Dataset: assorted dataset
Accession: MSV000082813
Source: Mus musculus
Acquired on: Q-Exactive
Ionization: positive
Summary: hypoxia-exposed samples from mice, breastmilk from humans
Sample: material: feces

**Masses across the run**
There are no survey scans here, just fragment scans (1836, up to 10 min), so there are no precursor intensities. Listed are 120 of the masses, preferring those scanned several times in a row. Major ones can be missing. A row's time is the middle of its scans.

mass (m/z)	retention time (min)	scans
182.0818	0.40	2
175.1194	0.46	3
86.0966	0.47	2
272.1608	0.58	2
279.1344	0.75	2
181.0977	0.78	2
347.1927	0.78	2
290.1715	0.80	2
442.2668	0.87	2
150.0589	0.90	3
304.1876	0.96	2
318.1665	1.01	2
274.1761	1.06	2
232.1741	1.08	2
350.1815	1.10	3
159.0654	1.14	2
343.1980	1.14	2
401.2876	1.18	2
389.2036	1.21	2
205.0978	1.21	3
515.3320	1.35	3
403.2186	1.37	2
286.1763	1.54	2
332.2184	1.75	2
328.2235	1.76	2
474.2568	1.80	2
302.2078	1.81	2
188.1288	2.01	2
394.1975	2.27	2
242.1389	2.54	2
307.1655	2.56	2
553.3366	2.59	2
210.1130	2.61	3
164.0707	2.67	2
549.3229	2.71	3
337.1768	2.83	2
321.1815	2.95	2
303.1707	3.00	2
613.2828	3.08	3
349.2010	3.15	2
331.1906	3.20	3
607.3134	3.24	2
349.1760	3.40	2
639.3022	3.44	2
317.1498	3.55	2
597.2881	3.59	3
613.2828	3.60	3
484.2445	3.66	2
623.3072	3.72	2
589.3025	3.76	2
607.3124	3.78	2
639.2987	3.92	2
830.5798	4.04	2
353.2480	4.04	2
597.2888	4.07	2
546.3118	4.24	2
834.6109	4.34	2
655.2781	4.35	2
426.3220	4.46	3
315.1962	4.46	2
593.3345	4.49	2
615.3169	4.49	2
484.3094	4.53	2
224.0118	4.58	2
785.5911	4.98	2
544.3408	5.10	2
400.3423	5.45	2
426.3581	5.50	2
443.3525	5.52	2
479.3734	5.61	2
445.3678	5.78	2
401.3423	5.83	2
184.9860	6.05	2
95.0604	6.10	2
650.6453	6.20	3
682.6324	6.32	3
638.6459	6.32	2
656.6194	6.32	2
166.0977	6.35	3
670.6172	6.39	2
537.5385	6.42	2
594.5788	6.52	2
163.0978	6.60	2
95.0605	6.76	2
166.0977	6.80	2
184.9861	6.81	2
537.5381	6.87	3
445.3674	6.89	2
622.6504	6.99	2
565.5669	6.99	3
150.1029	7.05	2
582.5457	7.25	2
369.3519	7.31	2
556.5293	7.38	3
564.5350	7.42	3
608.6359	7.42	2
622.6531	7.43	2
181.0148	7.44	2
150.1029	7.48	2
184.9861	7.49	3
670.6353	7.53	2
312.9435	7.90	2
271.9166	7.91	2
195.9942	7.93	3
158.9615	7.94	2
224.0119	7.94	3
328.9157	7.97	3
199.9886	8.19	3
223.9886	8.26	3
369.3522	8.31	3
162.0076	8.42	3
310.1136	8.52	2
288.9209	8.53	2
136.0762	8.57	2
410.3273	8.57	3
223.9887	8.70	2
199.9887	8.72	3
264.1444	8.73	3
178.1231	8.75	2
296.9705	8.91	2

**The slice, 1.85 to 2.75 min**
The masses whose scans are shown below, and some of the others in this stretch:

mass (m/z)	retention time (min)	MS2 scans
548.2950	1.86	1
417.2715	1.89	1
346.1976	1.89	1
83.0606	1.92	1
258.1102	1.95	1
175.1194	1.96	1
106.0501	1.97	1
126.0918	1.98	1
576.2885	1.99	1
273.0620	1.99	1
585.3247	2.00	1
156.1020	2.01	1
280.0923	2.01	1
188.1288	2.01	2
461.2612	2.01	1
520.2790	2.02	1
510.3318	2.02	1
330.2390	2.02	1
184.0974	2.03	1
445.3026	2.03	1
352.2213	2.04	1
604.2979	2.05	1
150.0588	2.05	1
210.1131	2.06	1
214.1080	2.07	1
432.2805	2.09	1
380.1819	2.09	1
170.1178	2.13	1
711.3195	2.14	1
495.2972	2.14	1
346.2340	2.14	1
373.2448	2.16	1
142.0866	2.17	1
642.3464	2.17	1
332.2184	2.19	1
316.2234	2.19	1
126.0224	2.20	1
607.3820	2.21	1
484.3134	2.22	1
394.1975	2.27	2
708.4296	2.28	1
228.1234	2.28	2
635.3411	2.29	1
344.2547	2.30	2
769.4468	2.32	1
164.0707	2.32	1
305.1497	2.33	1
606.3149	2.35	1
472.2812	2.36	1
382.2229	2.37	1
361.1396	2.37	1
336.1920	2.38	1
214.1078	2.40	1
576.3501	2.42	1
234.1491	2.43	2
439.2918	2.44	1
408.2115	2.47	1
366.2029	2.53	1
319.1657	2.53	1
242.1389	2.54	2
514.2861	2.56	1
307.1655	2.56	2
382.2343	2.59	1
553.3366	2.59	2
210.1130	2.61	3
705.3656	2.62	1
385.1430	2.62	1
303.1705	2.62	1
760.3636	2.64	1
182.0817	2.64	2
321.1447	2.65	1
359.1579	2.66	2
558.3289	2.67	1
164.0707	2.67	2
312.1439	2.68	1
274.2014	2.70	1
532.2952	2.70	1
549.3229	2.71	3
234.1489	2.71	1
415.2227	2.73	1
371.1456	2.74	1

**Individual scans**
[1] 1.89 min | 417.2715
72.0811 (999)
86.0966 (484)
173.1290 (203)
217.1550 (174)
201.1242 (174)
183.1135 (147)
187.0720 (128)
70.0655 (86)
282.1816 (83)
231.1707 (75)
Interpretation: Likely formula C19H36N4O6 ([M+H]+, ion C19H37N4O6+). Confidence 0.77.
Peak formulas, by exact mass:
- 70.0655 C4H8N+
- 72.0811 C4H10N+
- 86.0966 C5H12N+
- 173.1290 C8H17N2O2+
- 183.1135 C9H15N2O2+
- 187.0720 C7H11N2O4+
- 201.1242 C9H17N2O3+
- 217.1550 C10H21N2O3+
- 231.1707 C11H23N2O3+
- 282.1816 C14H24N3O3+

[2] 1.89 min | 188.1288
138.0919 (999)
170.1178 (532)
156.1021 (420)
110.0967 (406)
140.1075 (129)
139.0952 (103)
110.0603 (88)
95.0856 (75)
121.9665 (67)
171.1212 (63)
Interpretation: Likely formula C9H17NO3 ([M+H]+, ion C9H18NO3+). Confidence 0.99.
Peak formulas, by exact mass:
- 95.0856 C7H11+ loss of C2H7NO3
- 110.0603 C6H8NO+
- 110.0967 C7H12N+ loss of C2H6O3
- 138.0919 C8H12NO+
- 140.1075 C8H14NO+ loss of CH4O2
- 156.1021 C8H14NO2+ loss of CH4O
- 170.1178 C9H16NO2+ loss of H2O

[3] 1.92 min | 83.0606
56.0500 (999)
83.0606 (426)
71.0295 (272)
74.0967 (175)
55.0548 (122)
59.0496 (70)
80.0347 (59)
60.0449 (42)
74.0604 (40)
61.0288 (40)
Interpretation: Likely formula C4H6N2 ([M+H]+, ion C4H7N2+). Confidence 0.96.
Structure candidates for C4H6N2 [M+H]+, most likely first:
- Fomepizole, Cc1cn[nH]c1 32%
- 4-methylimidazole, Cc1cnc[nH]1 6%
- other 62%
Peak formulas, by exact mass:
- 56.0500 C3H6N+ loss of HCN
- 83.0606 C4H7N2+ (precursor)

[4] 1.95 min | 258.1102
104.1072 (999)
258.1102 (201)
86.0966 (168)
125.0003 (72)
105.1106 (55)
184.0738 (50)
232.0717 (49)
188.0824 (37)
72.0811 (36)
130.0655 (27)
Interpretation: [M]+, C8H21NO6P, C(O)(CO)COP(=O)(O)OCC[N+](C)(C)C, Glycero-3-phosphocholine [level 2].
Peak formulas, by exact mass:
- 86.0966 C5H12N+
- 104.1072 C5H14NO+
- 125.0003 C2H6O4P+
- 184.0738 C5H15NO4P+ loss of C3H6O2
- 258.1102 C8H21NO6P+ (precursor)

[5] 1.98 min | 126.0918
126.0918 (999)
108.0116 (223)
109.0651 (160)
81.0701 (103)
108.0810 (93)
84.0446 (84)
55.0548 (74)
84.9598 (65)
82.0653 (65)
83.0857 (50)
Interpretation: Likely formula C7H11NO ([M+H]+, ion C7H12NO+). Confidence 0.85.
Structure candidates for C7H11NO [M+H]+, most likely first:
- 4-propyl-1,2-dihydropyrrol-5-one, CCCC1=CCNC1=O 16%
- 4-ethyl-3-methyl-1,2-dihydropyrrol-5-one, CCC1=C(C)CNC1=O 6%
- 3-propyl-1,2-dihydropyrrol-5-one, CCCC1=CC(=O)NC1 6%
- 3-ethyl-3,4-dihydro-1H-pyridin-2-one, CCC1CC=CNC1=O 3%
- other 69%
Peak formulas, by exact mass:
- 55.0548 C4H7+ loss of C3H5NO
- 81.0701 C6H9+ loss of CH3NO
- 82.0653 C5H8N+ loss of C2H4O
- 83.0857 C6H11+ loss of HNCO
- 84.0446 C4H6NO+ loss of C3H6
- 108.0810 C7H10N+ loss of H2O
- 109.0651 C7H9O+ loss of NH3
- 126.0918 C7H12NO+ (precursor)

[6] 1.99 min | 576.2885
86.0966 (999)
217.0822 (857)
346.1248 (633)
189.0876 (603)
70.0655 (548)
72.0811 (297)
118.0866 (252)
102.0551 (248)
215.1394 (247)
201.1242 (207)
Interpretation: Likely formula C24H41N5O11 ([M+H]+, ion C24H42N5O11+). Confidence 0.98.
Peak formulas, by exact mass:
- 70.0655 C4H8N+
- 72.0811 C4H10N+
- 86.0966 C5H12N+
- 102.0551 C4H8NO2+
- 118.0866 C5H12NO2+
- 189.0876 C7H13N2O4+
- 201.1242 C9H17N2O3+
- 215.1394 C10H19N2O3+
- 217.0822 C8H13N2O5+
- 346.1248 C13H20N3O8+

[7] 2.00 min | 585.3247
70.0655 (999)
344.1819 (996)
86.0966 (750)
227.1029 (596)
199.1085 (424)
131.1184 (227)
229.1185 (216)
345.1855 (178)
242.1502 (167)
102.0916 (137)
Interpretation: Likely formula C26H44N6O9 ([M+H]+, ion C26H45N6O9+). Confidence 0.95. Likely class: Carboxylic acids and derivatives.
Structure candidates for C26H44N6O9 [M+H]+, most likely first:
- CC(C)CC(N)C(=O)NC(CCC(N)=O)C(=O)N1CCCC1C(=O)NC(CCC(=O)O)C(=O)NC(C(=O)O)C(C)C (in silico) 10%
- other 90%
Peak formulas, by exact mass:
- 70.0655 C4H8N+
- 86.0966 C5H12N+
- 102.0916 C5H12NO+
- 131.1184 C6H15N2O+
- 199.1085 C9H15N2O3+
- 227.1029 C10H15N2O4+
- 229.1185 C10H17N2O4+
- 242.1502 C11H20N3O3+
- 344.1819 C15H26N3O6+

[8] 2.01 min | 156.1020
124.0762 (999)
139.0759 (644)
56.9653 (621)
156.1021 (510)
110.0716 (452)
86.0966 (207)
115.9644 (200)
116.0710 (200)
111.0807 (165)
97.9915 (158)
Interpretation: The ion is C8H14NO2+. Confidence 0.98.
Peak formulas, by exact mass:
- 86.0966 C5H12N+ loss of C3H2O2
- 111.0807 C7H11O+ loss of CH3NO
- 116.0710 C5H10NO2+ loss of C3H4
- 124.0762 C7H10NO+ loss of CH4O
- 139.0759 C8H11O2+ loss of NH3
- 156.1021 C8H14NO2+ (precursor)

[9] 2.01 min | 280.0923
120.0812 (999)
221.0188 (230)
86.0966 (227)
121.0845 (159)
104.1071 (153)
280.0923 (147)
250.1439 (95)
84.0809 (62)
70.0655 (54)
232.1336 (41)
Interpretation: Likely Glycero-3-phosphocholine, C[N+](C)(C)CCOP(=O)([O-])OCC(O)CO (C8H20NO6P, [M+Na]+). Confidence 0.79.
Structure candidates for C8H20NO6P [M+Na]+, most likely first:
- Glycero-3-phosphocholine, C[N+](C)(C)CCOP(=O)([O-])OCC(O)CO 79%
- beta-glycerylphosphocholine, C[N+](C)(C)CCOP(=O)([O-])OC(CO)CO 4%
- other 17%
Peak formulas, by exact mass:
- 70.0655 C4H8N+
- 84.0809 C5H10N+
- 86.0966 C5H12N+
- 104.1071 C5H14NO+ choline
- 120.0812 C8H10N+
- 221.0188 C5H11NaO6P+ (piece *CCOP(=O)([O-])OCC(O)CO)
- 280.0923 C8H20NNaO6P+ (precursor)

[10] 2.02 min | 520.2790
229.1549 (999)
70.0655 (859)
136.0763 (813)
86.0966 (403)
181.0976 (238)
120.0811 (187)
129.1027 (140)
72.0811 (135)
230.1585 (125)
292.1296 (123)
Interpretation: Likely formula C25H37N5O7 ([M+H]+, ion C25H38N5O7+). Confidence 0.98.
Peak formulas, by exact mass:
- 70.0655 C4H8N+
- 72.0811 C4H10N+
- 86.0966 C5H12N+
- 120.0811 C8H10N+
- 129.1027 C6H13N2O+
- 136.0763 C8H10NO+
- 181.0976 C9H13N2O2+
- 229.1549 C11H21N2O3+
- 292.1296 C14H18N3O4+

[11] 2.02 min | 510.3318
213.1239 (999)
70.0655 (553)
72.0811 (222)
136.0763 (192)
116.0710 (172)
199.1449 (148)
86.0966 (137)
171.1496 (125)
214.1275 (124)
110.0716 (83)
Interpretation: Likely formula C25H43N5O6 ([M+H]+, ion C25H44N5O6+). Confidence 0.95. Likely class: Polypeptides.
Structure candidates for C25H43N5O6 [M+H]+, most likely first:
- CC(C)CC(N)C(=O)NC(CC(C)C)C(=O)NC(C)C(=O)N1CCCC1C(=O)N1CCCC1C(=O)O (in silico) 6%
- CCC(C)C(N)C(=O)NC(C(=O)NC(C)C(=O)N1CCCC1C(=O)N1CCCC1C(=O)O)C(C)CC (in silico) 3%
- CCC(C)C(NC(=O)C(N)CC(C)C)C(=O)NC(C)C(=O)N1CCCC1C(=O)N1CCCC1C(=O)O (in silico) 3%
- other 88%
Peak formulas, by exact mass:
- 70.0655 C4H8N+
- 72.0811 C4H10N+
- 86.0966 C5H12N+
- 110.0716 C5H8N3+
- 116.0710 C5H10NO2+
- 136.0763 C8H10NO+
- 171.1496 C9H19N2O+
- 199.1449 C10H19N2O2+
- 213.1239 C10H17N2O3+

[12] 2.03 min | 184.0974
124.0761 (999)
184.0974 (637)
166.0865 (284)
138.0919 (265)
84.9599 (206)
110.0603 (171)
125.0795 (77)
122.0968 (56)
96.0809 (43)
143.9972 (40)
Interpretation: Likely formula C9H13NO3 ([M+H]+, ion C9H14NO3+). Confidence 0.91.
Structure candidates for C9H13NO3 [M+H]+, most likely first:
- CC1(C)OC(=O)C2C(=O)NCCC21 7%
- O=C(O)CC12CCCN1C(=O)CC2 (in silico) 4%
- other 89%
Peak formulas, by exact mass:
- 96.0809 C6H10N+ loss of C3H4O3
- 110.0603 C6H8NO+ loss of C3H6O2
- 122.0968 C8H12N+ loss of CH2O3
- 124.0761 C7H10NO+ loss of C2H4O2
- 138.0919 C8H12NO+ loss of CH2O2
- 166.0865 C9H12NO2+ loss of H2O
- 184.0974 C9H14NO3+ (precursor)

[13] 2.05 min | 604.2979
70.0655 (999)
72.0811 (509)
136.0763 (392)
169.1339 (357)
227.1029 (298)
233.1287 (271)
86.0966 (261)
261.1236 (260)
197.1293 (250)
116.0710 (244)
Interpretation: Likely beta-casochemotide-1, CC(C)C(NC(=O)C1CCCN1C(=O)C(N)Cc1ccc(O)cc1)C(=O)NC(CCC(=O)O)C(=O)N1CCCC1C(=O)O or a close isomer (C29H41N5O9, [M+H]+). Confidence 0.76.
Peak formulas, by exact mass:
- 70.0655 C4H8N+
- 72.0811 C4H10N+
- 86.0966 C5H12N+
- 116.0710 C5H10NO2+
- 136.0763 C8H10NO+
- 169.1339 C9H17N2O+
- 197.1293 C10H17N2O2+
- 227.1029 C10H15N2O4+
- 233.1287 C13H17N2O2+
- 261.1236 C14H17N2O3+

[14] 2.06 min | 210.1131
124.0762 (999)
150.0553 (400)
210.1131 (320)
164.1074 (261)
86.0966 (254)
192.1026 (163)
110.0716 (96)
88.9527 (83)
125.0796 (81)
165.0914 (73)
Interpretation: Likely formula C11H15NO3 ([M+H]+, ion C11H16NO3+). Confidence 0.74.
Peak formulas, by exact mass:
- 86.0966 C5H12N+
- 124.0762 C7H10NO+ loss of C4H6O2
- 150.0553 C8H8NO2+ loss of C3H8O
- 164.1074 C10H14NO+ loss of CH2O2
- 165.0914 C10H13O2+ loss of CH3NO
- 192.1026 C11H14NO2+ loss of H2O
- 210.1131 C11H16NO3+ (precursor)

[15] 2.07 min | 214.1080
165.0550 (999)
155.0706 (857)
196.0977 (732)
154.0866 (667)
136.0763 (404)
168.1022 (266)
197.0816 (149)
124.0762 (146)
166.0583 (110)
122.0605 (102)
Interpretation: The ion is C10H16NO4+. Confidence 0.98.
Peak formulas, by exact mass:
- 122.0605 C7H8NO+ loss of C3H8O3
- 124.0762 C7H10NO+ loss of C3H6O3
- 136.0763 C8H10NO+ loss of C2H6O3
- 154.0866 C8H12NO2+ loss of C2H4O2
- 155.0706 C8H11O3+ loss of C2H5NO
- 165.0550 C9H9O3+
- 168.1022 C9H14NO2+ loss of CH2O2
- 196.0977 C10H14NO3+ loss of H2O
- 197.0816 C10H13O4+ loss of NH3

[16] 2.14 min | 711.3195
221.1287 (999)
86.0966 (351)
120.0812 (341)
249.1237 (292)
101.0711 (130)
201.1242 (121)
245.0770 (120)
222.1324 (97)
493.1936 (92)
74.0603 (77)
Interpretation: Likely formula C31H46N6O13 ([M+H]+, ion C31H47N6O13+). Confidence 0.97. Likely class: Carboxylic acids and derivatives.
Peak formulas, by exact mass:
- 74.0603 C3H8NO+
- 86.0966 C5H12N+
- 101.0711 C4H9N2O+
- 120.0812 C8H10N+
- 201.1242 C9H17N2O3+
- 221.1287 C12H17N2O2+
- 245.0770 C9H13N2O6+
- 249.1237 C13H17N2O3+

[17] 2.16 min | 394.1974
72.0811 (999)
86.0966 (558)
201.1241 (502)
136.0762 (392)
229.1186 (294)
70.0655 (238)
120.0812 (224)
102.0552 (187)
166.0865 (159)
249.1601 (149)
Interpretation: Level 3: C19H27N3O6 | [M+H]+ | Glu-Val-Phe or isomer | CC(C)C(NC(=O)C(N)CCC(=O)O)C(=O)NC(Cc1ccccc1)C(=O)O.
Peak formulas, by exact mass:
- 70.0655 C4H8N+
- 72.0811 C4H10N+
- 86.0966 C5H12N+
- 102.0552 C4H8NO2+
- 120.0812 C8H10N+
- 136.0762 C8H10NO+
- 166.0865 C9H12NO2+
- 201.1241 C9H17N2O3+
- 229.1186 C10H17N2O4+

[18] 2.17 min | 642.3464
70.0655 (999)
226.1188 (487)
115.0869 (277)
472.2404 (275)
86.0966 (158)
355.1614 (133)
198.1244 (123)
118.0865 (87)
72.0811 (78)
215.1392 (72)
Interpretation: Likely formula C28H47N7O10 ([M+H]+, ion C28H48N7O10+). Confidence 0.98.
Peak formulas, by exact mass:
- 70.0655 C4H8N+
- 72.0811 C4H10N+
- 86.0966 C5H12N+
- 115.0869 C5H11N2O+
- 118.0865 C5H12NO2+
- 198.1244 C9H16N3O2+
- 215.1392 C10H19N2O3+
- 226.1188 C10H16N3O3+
- 472.2404 C20H34N5O8+

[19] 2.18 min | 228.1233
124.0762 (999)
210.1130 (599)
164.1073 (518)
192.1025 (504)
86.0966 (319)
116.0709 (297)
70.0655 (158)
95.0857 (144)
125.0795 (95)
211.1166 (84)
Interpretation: The ion is C11H18NO4+. Confidence 0.99.
Peak formulas, by exact mass:
- 70.0655 C4H8N+
- 86.0966 C5H12N+
- 95.0857 C7H11+
- 116.0709 C5H10NO2+
- 124.0762 C7H10NO+
- 164.1073 C10H14NO+ loss of CH2O2 + H2O
- 192.1025 C11H14NO2+ loss of 2 H2O
- 210.1130 C11H16NO3+ loss of H2O

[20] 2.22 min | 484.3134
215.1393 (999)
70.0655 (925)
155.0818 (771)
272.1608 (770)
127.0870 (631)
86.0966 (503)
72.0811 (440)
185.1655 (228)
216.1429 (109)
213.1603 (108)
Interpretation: Likely formula C23H41N5O6 ([M+H]+, ion C23H42N5O6+). Confidence 0.99.
Structure candidates for C23H41N5O6 [M+H]+, most likely first:
- CC(C)CC(NC(=O)C(N)C(C)C)C(=O)NCC(=O)N1CCCC1C(=O)NC(C(=O)O)C(C)C 47%
- CCC(C)C(NC(=O)C(N)C(C)C)C(=O)NCC(=O)N1CCCC1C(=O)NC(C(=O)O)C(C)C (in silico) 4%
- CCC(C)C(N)C(=O)NC(C(=O)NCC(=O)N1CCCC1C(=O)NC(C(=O)O)C(C)C)C(C)C (in silico) 4%
- other 45%
Peak formulas, by exact mass:
- 70.0655 C4H8N+
- 72.0811 C4H10N+
- 86.0966 C5H12N+
- 127.0870 C6H11N2O+
- 155.0818 C7H11N2O2+
- 185.1655 C10H21N2O+
- 213.1603 C11H21N2O2+
- 215.1393 C10H19N2O3+
- 272.1608 C12H22N3O4+

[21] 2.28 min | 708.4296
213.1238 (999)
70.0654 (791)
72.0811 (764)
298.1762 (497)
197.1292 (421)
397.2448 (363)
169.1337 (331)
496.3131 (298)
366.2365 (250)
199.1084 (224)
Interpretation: [M+H]+ of C34H57N7O9; a weak lead is CC(C)C(NC(=O)C(NC(=O)C1CCCN1C(=O)C(N)C(C)O)C(C)C)C(=O)NC(C(=O)N1CCCC1C(=O)N1CCCC1C(=O)O)C(C)C or something close to it. Confidence 0.53. Likely class: Polypeptides.
Peak formulas, by exact mass:
- 70.0654 C4H8N+
- 72.0811 C4H10N+
- 169.1337 C9H17N2O+
- 197.1292 C10H17N2O2+
- 199.1084 C9H15N2O3+
- 213.1238 C10H17N2O3+
- 298.1762 C14H24N3O4+
- 366.2365 C14H32N5O6+
- 496.3131 C24H42N5O6+

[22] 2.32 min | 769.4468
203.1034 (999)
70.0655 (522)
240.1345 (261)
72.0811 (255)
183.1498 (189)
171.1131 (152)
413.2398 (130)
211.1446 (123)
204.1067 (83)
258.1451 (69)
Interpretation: Likely formula C35H60N8O11 ([M+H]+, ion C35H61N8O11+). Confidence 0.92.
Peak formulas, by exact mass:
- 70.0655 C4H8N+
- 72.0811 C4H10N+
- 171.1131 C8H15N2O2+
- 183.1498 C10H19N2O+
- 203.1034 C8H15N2O4+
- 211.1446 C11H19N2O2+
- 240.1345 C11H18N3O3+
- 258.1451 C11H20N3O4+

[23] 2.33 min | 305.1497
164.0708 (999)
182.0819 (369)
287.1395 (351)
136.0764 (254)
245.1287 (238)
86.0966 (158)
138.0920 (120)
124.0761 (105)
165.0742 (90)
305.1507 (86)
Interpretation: The ion is C16H21N2O4+. Confidence 0.99.
Peak formulas, by exact mass:
- 86.0966 C5H12N+
- 124.0761 C7H10NO+
- 136.0764 C8H10NO+
- 138.0920 C8H12NO+
- 164.0708 C9H10NO2+
- 182.0819 C9H12NO3+
- 245.1287 C14H17N2O2+ loss of C2H4O2
- 287.1395 C16H19N2O3+ loss of H2O
- 305.1507 C16H21N2O4+ (precursor)

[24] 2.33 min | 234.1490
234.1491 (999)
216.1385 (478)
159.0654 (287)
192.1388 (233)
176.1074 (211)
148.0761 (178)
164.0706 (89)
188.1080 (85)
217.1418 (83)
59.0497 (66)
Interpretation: The ion is C14H20NO2+. Confidence 0.97.
Peak formulas, by exact mass:
- 59.0497 C3H7O+
- 148.0761 C9H10NO+ loss of C5H10O
- 164.0706 C9H10NO2+ loss of C5H10
- 176.1074 C11H14NO+ loss of C3H6O
- 188.1080 C12H14NO+ loss of C2H6O
- 192.1388 C12H18NO+ loss of C2H2O
- 216.1385 C14H18NO+ loss of H2O
- 234.1491 C14H20NO2+ (precursor)

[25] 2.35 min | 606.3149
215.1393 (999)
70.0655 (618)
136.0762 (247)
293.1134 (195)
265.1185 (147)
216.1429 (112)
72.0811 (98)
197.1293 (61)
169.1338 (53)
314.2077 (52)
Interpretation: The ion is C29H44N5O9+. Confidence 0.98.
Peak formulas, by exact mass:
- 70.0655 C4H8N+
- 72.0811 C4H10N+
- 136.0762 C8H10NO+
- 169.1338 C9H17N2O+
- 197.1293 C10H17N2O2+
- 215.1393 C10H19N2O3+
- 265.1185 C13H17N2O4+
- 293.1134 C14H17N2O5+
- 314.2077 C15H28N3O4+

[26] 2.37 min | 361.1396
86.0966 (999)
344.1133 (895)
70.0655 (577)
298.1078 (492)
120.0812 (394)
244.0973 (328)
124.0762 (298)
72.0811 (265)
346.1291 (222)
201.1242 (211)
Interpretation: Best ion formula, uncertain: C18H21N2O6+. Confidence 0.79.
Peak formulas, by exact mass:
- 70.0655 C4H8N+
- 72.0811 C4H10N+
- 86.0966 C5H12N+
- 120.0812 C8H10N+
- 124.0762 C7H10NO+
- 244.0973 C14H14NO3+
- 298.1078 C17H16NO4+ loss of CH5NO2
- 344.1133 C18H18NO6+ loss of NH3

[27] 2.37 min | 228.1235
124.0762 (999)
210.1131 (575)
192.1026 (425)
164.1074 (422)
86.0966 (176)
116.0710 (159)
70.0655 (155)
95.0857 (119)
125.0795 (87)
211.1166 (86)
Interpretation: The ion is C11H18NO4+. Confidence 0.99.
Peak formulas, by exact mass:
- 70.0655 C4H8N+
- 86.0966 C5H12N+
- 95.0857 C7H11+
- 116.0710 C5H10NO2+
- 124.0762 C7H10NO+
- 164.1074 C10H14NO+ loss of CH2O2 + H2O
- 192.1026 C11H14NO2+ loss of 2 H2O
- 210.1131 C11H16NO3+ loss of H2O

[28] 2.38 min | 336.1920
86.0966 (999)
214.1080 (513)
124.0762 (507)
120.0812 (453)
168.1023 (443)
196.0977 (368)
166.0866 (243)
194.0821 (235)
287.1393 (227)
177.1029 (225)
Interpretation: Likely formula C17H25N3O4 ([M+H]+, ion C17H26N3O4+). Confidence 0.83.
Structure candidates for C17H25N3O4 [M+H]+, most likely first:
- Gly-Leu-Phe, CC(C)CC(NC(=O)CN)C(=O)NC(Cc1ccccc1)C(=O)O 18%
- Leu-Gly-Phe, CC(C)CC(N)C(=O)NCC(=O)NC(Cc1ccccc1)C(=O)O 11%
- Gly-Ile-Phe, CCC(C)C(NC(=O)CN)C(=O)NC(Cc1ccccc1)C(=O)O 5%
- Gly-Phe-Ile, CCC(C)C(NC(=O)C(Cc1ccccc1)NC(=O)CN)C(=O)O 5%
- Ile-Gly-Phe, CCC(C)C(N)C(=O)NCC(=O)NC(Cc1ccccc1)C(=O)O 4%
- other 57%
Peak formulas, by exact mass:
- 86.0966 C5H12N+
- 120.0812 C8H10N+
- 124.0762 C7H10NO+
- 166.0866 C9H12NO2+
- 168.1023 C9H14NO2+
- 177.1029 C10H13N2O+
- 194.0821 C10H12NO3+
- 196.0977 C10H14NO3+
- 214.1080 C10H16NO4+
- 287.1393 C16H19N2O3+

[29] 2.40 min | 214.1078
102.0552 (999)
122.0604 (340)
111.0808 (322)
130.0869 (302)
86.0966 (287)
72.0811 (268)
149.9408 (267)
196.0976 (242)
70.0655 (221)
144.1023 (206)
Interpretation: The ion is C10H16NO4+. Confidence 0.95.
Peak formulas, by exact mass:
- 70.0655 C4H8N+
- 72.0811 C4H10N+
- 86.0966 C5H12N+
- 102.0552 C4H8NO2+
- 111.0808 C7H11O+
- 122.0604 C7H8NO+ loss of C3H8O3
- 130.0869 C6H12NO2+ loss of C4H4O2
- 144.1023 C7H14NO2+ loss of C3H2O2
- 196.0976 C10H14NO3+ loss of H2O

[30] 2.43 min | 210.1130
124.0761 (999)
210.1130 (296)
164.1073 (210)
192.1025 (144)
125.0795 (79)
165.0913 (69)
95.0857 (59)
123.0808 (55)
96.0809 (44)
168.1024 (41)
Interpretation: The ion is C11H16NO3+. Confidence 1.00.
Peak formulas, by exact mass:
- 95.0857 C7H11+
- 96.0809 C6H10N+
- 123.0808 C8H11O+ loss of C3H5NO2
- 124.0761 C7H10NO+ loss of C4H6O2
- 164.1073 C10H14NO+ loss of CH2O2
- 165.0913 C10H13O2+ loss of CH3NO
- 168.1024 C9H14NO2+ loss of C2H2O
- 192.1025 C11H14NO2+ loss of H2O
- 210.1130 C11H16NO3+ (precursor)

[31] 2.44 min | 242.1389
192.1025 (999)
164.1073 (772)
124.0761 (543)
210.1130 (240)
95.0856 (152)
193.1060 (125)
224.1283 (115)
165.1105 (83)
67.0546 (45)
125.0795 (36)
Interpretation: Likely formula C12H19NO4 ([M+H]+, ion C12H20NO4+). Confidence 0.97.
Peak formulas, by exact mass:
- 67.0546 C5H7+
- 95.0856 C7H11+
- 124.0761 C7H10NO+
- 164.1073 C10H14NO+ loss of C2H6O3
- 192.1025 C11H14NO2+
- 210.1130 C11H16NO3+ loss of CH4O
- 224.1283 C12H18NO3+ loss of H2O

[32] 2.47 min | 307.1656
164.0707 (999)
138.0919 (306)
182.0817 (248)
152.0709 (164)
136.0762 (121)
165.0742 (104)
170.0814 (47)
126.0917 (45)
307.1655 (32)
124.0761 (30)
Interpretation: The ion is C16H23N2O4+. Confidence 0.99.
Peak formulas, by exact mass:
- 126.0917 C7H12NO+
- 136.0762 C8H10NO+
- 138.0919 C8H12NO+
- 152.0709 C8H10NO2+
- 164.0707 C9H10NO2+
- 170.0814 C8H12NO3+
- 182.0817 C9H12NO3+
- 307.1655 C16H23N2O4+ (precursor)

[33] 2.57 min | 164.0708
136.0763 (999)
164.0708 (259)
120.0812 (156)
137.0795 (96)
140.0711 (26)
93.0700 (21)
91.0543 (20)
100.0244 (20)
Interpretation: The ion is C9H10NO2+. Confidence 1.00.
Peak formulas, by exact mass:
- 120.0812 C8H10N+ loss of CO2
- 136.0763 C8H10NO+ loss of CO
- 164.0708 C9H10NO2+ (precursor)

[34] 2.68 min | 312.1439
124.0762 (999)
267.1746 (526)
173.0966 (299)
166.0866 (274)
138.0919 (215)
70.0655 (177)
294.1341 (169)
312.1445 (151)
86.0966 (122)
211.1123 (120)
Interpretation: The ion is C15H22NO6+. A better scan would help confirm this. Confidence 0.93.
Structure candidates for C15H21NO6 [M+H]+, most likely first:
- Domoic acid, CC(=CC=CC(C)C(=O)O)C1CNC(C(=O)O)C1CC(=O)O 11%
- other 89%
Peak formulas, by exact mass:
- 70.0655 C4H8N+
- 86.0966 C5H12N+
- 124.0762 C7H10NO+
- 138.0919 C8H12NO+
- 166.0866 C9H12NO2+
- 173.0966 C12H13O+
- 294.1341 C15H20NO5+ loss of H2O
- 312.1445 C15H22NO6+ (precursor)

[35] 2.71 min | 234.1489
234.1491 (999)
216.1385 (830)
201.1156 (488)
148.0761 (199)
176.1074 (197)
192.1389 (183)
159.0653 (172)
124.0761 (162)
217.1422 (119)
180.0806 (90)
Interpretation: The ion is C14H20NO2+. Confidence 0.99.
Peak formulas, by exact mass:
- 124.0761 C7H10NO+
- 148.0761 C9H10NO+ loss of C5H10O
- 176.1074 C11H14NO+ loss of C3H6O
- 192.1389 C12H18NO+ loss of C2H2O
- 201.1156 C13H15NO+•
- 216.1385 C14H18NO+ loss of H2O
- 234.1491 C14H20NO2+ (precursor)

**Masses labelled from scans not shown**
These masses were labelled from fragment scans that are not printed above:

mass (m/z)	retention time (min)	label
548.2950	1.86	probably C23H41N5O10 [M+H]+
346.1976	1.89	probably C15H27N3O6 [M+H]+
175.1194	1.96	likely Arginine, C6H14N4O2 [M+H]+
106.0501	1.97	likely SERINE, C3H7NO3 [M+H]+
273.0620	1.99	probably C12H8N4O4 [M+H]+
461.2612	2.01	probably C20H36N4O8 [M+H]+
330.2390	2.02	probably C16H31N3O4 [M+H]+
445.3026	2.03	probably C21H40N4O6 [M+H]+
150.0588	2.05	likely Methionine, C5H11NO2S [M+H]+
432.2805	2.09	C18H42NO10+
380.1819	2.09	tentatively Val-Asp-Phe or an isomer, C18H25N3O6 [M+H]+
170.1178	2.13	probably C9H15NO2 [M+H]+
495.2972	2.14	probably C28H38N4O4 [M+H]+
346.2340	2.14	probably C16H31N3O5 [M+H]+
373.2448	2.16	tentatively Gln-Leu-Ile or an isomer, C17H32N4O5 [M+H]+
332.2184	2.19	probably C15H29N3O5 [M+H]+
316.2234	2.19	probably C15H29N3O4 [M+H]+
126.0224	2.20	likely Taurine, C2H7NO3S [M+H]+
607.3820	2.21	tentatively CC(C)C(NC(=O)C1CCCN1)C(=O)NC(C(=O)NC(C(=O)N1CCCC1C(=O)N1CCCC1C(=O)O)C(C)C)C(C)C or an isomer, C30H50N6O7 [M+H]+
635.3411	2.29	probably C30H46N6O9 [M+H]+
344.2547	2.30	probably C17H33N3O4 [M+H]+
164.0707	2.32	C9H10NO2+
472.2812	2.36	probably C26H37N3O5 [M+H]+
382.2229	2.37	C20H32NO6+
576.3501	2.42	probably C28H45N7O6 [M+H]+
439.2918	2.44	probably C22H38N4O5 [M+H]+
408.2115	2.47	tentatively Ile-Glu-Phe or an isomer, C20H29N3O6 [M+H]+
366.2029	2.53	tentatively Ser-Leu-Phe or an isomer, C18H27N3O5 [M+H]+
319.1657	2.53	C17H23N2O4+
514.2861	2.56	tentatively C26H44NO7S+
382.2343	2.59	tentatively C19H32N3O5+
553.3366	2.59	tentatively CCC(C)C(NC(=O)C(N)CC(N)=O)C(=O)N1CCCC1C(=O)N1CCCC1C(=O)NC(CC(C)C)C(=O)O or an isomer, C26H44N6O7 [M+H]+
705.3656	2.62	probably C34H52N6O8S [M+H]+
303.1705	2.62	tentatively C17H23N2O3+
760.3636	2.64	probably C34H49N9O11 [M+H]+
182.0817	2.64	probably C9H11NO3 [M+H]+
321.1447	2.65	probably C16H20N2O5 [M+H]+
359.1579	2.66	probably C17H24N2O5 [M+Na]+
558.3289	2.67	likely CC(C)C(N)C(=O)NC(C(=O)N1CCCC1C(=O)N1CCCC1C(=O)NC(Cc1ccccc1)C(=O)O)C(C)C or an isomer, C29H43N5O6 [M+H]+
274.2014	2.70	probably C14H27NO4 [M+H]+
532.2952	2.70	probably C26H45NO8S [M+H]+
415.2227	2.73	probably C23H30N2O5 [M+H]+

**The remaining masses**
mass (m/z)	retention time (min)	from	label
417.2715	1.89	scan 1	probably C19H36N4O6 [M+H]+
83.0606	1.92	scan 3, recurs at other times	probably C4H6N2 [M+H]+ (perhaps background, or a peak's tail)
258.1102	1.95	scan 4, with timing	putatively Glycero-3-phosphocholine, C8H21NO6P [M]+, though it may just be [M+H]+ of the molecule that gives 280.0923 (likely Glycero-3-phosphocholine)
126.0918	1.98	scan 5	probably C7H11NO [M+H]+
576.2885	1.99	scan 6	probably C24H41N5O11 [M+H]+
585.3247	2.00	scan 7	probably C26H44N6O9 [M+H]+
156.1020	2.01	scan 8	C8H14NO2+
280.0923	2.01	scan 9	likely Glycero-3-phosphocholine, C8H20NO6P [M+Na]+
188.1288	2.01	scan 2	probably C9H17NO3 [M+H]+
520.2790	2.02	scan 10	probably C25H37N5O7 [M+H]+
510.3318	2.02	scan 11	probably C25H43N5O6 [M+H]+
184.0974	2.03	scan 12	probably C9H13NO3 [M+H]+
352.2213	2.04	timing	probably [M+Na]+ of the molecule that gives 330.2390 (C16H31N3O4)
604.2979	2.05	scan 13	likely beta-casochemotide-1 or an isomer, C29H41N5O9 [M+H]+
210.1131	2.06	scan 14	probably C11H15NO3 [M+H]+
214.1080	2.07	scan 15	C10H16NO4+
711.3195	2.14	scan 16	probably C31H46N6O13 [M+H]+
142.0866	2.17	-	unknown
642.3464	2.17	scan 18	probably C28H47N7O10 [M+H]+
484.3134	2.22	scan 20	probably C23H41N5O6 [M+H]+
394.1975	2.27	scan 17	tentatively Glu-Val-Phe or an isomer, C19H27N3O6 [M+H]+
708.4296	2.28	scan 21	tentatively CC(C)C(NC(=O)C(NC(=O)C1CCCN1C(=O)C(N)C(C)O)C(C)C)C(=O)NC(C(=O)N1CCCC1C(=O)N1CCCC1C(=O)O)C(C)C or an isomer, C34H57N7O9 [M+H]+
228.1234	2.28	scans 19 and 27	C11H18NO4+
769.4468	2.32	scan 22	probably C35H60N8O11 [M+H]+
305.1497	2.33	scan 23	C16H21N2O4+
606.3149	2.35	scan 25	C29H44N5O9+
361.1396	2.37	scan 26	tentatively C18H21N2O6+
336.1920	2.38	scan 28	probably C17H25N3O4 [M+H]+
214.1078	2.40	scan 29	C10H16NO4+
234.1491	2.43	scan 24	C14H20NO2+
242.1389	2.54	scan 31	probably C12H19NO4 [M+H]+
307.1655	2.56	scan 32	C16H23N2O4+
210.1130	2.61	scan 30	C11H16NO3+
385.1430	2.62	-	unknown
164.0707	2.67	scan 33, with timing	probably [M+H-H2O]+ of the molecule that gives 182.0817 (C9H11NO3)
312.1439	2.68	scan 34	probably C15H22NO6+
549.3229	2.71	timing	probably [M+NH4]+ of the molecule that gives 532.2952 (C26H45NO8S)
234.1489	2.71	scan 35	C14H20NO2+
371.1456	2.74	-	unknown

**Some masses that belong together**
- At 2.02 min, 2 masses probably come from one molecule, C16H31N3O4: 330.2390 [M+H]+ and 352.2213 [M+Na]+.
- At 2.64 min, 2 masses probably come from one molecule, C9H11NO3: 182.0817 [M+H]+ and 164.0707 [M+H-H2O]+.
- At 2.70 min, 2 masses probably come from one molecule, C26H45NO8S: 532.2952 [M+H]+ and 549.3229 [M+NH4]+.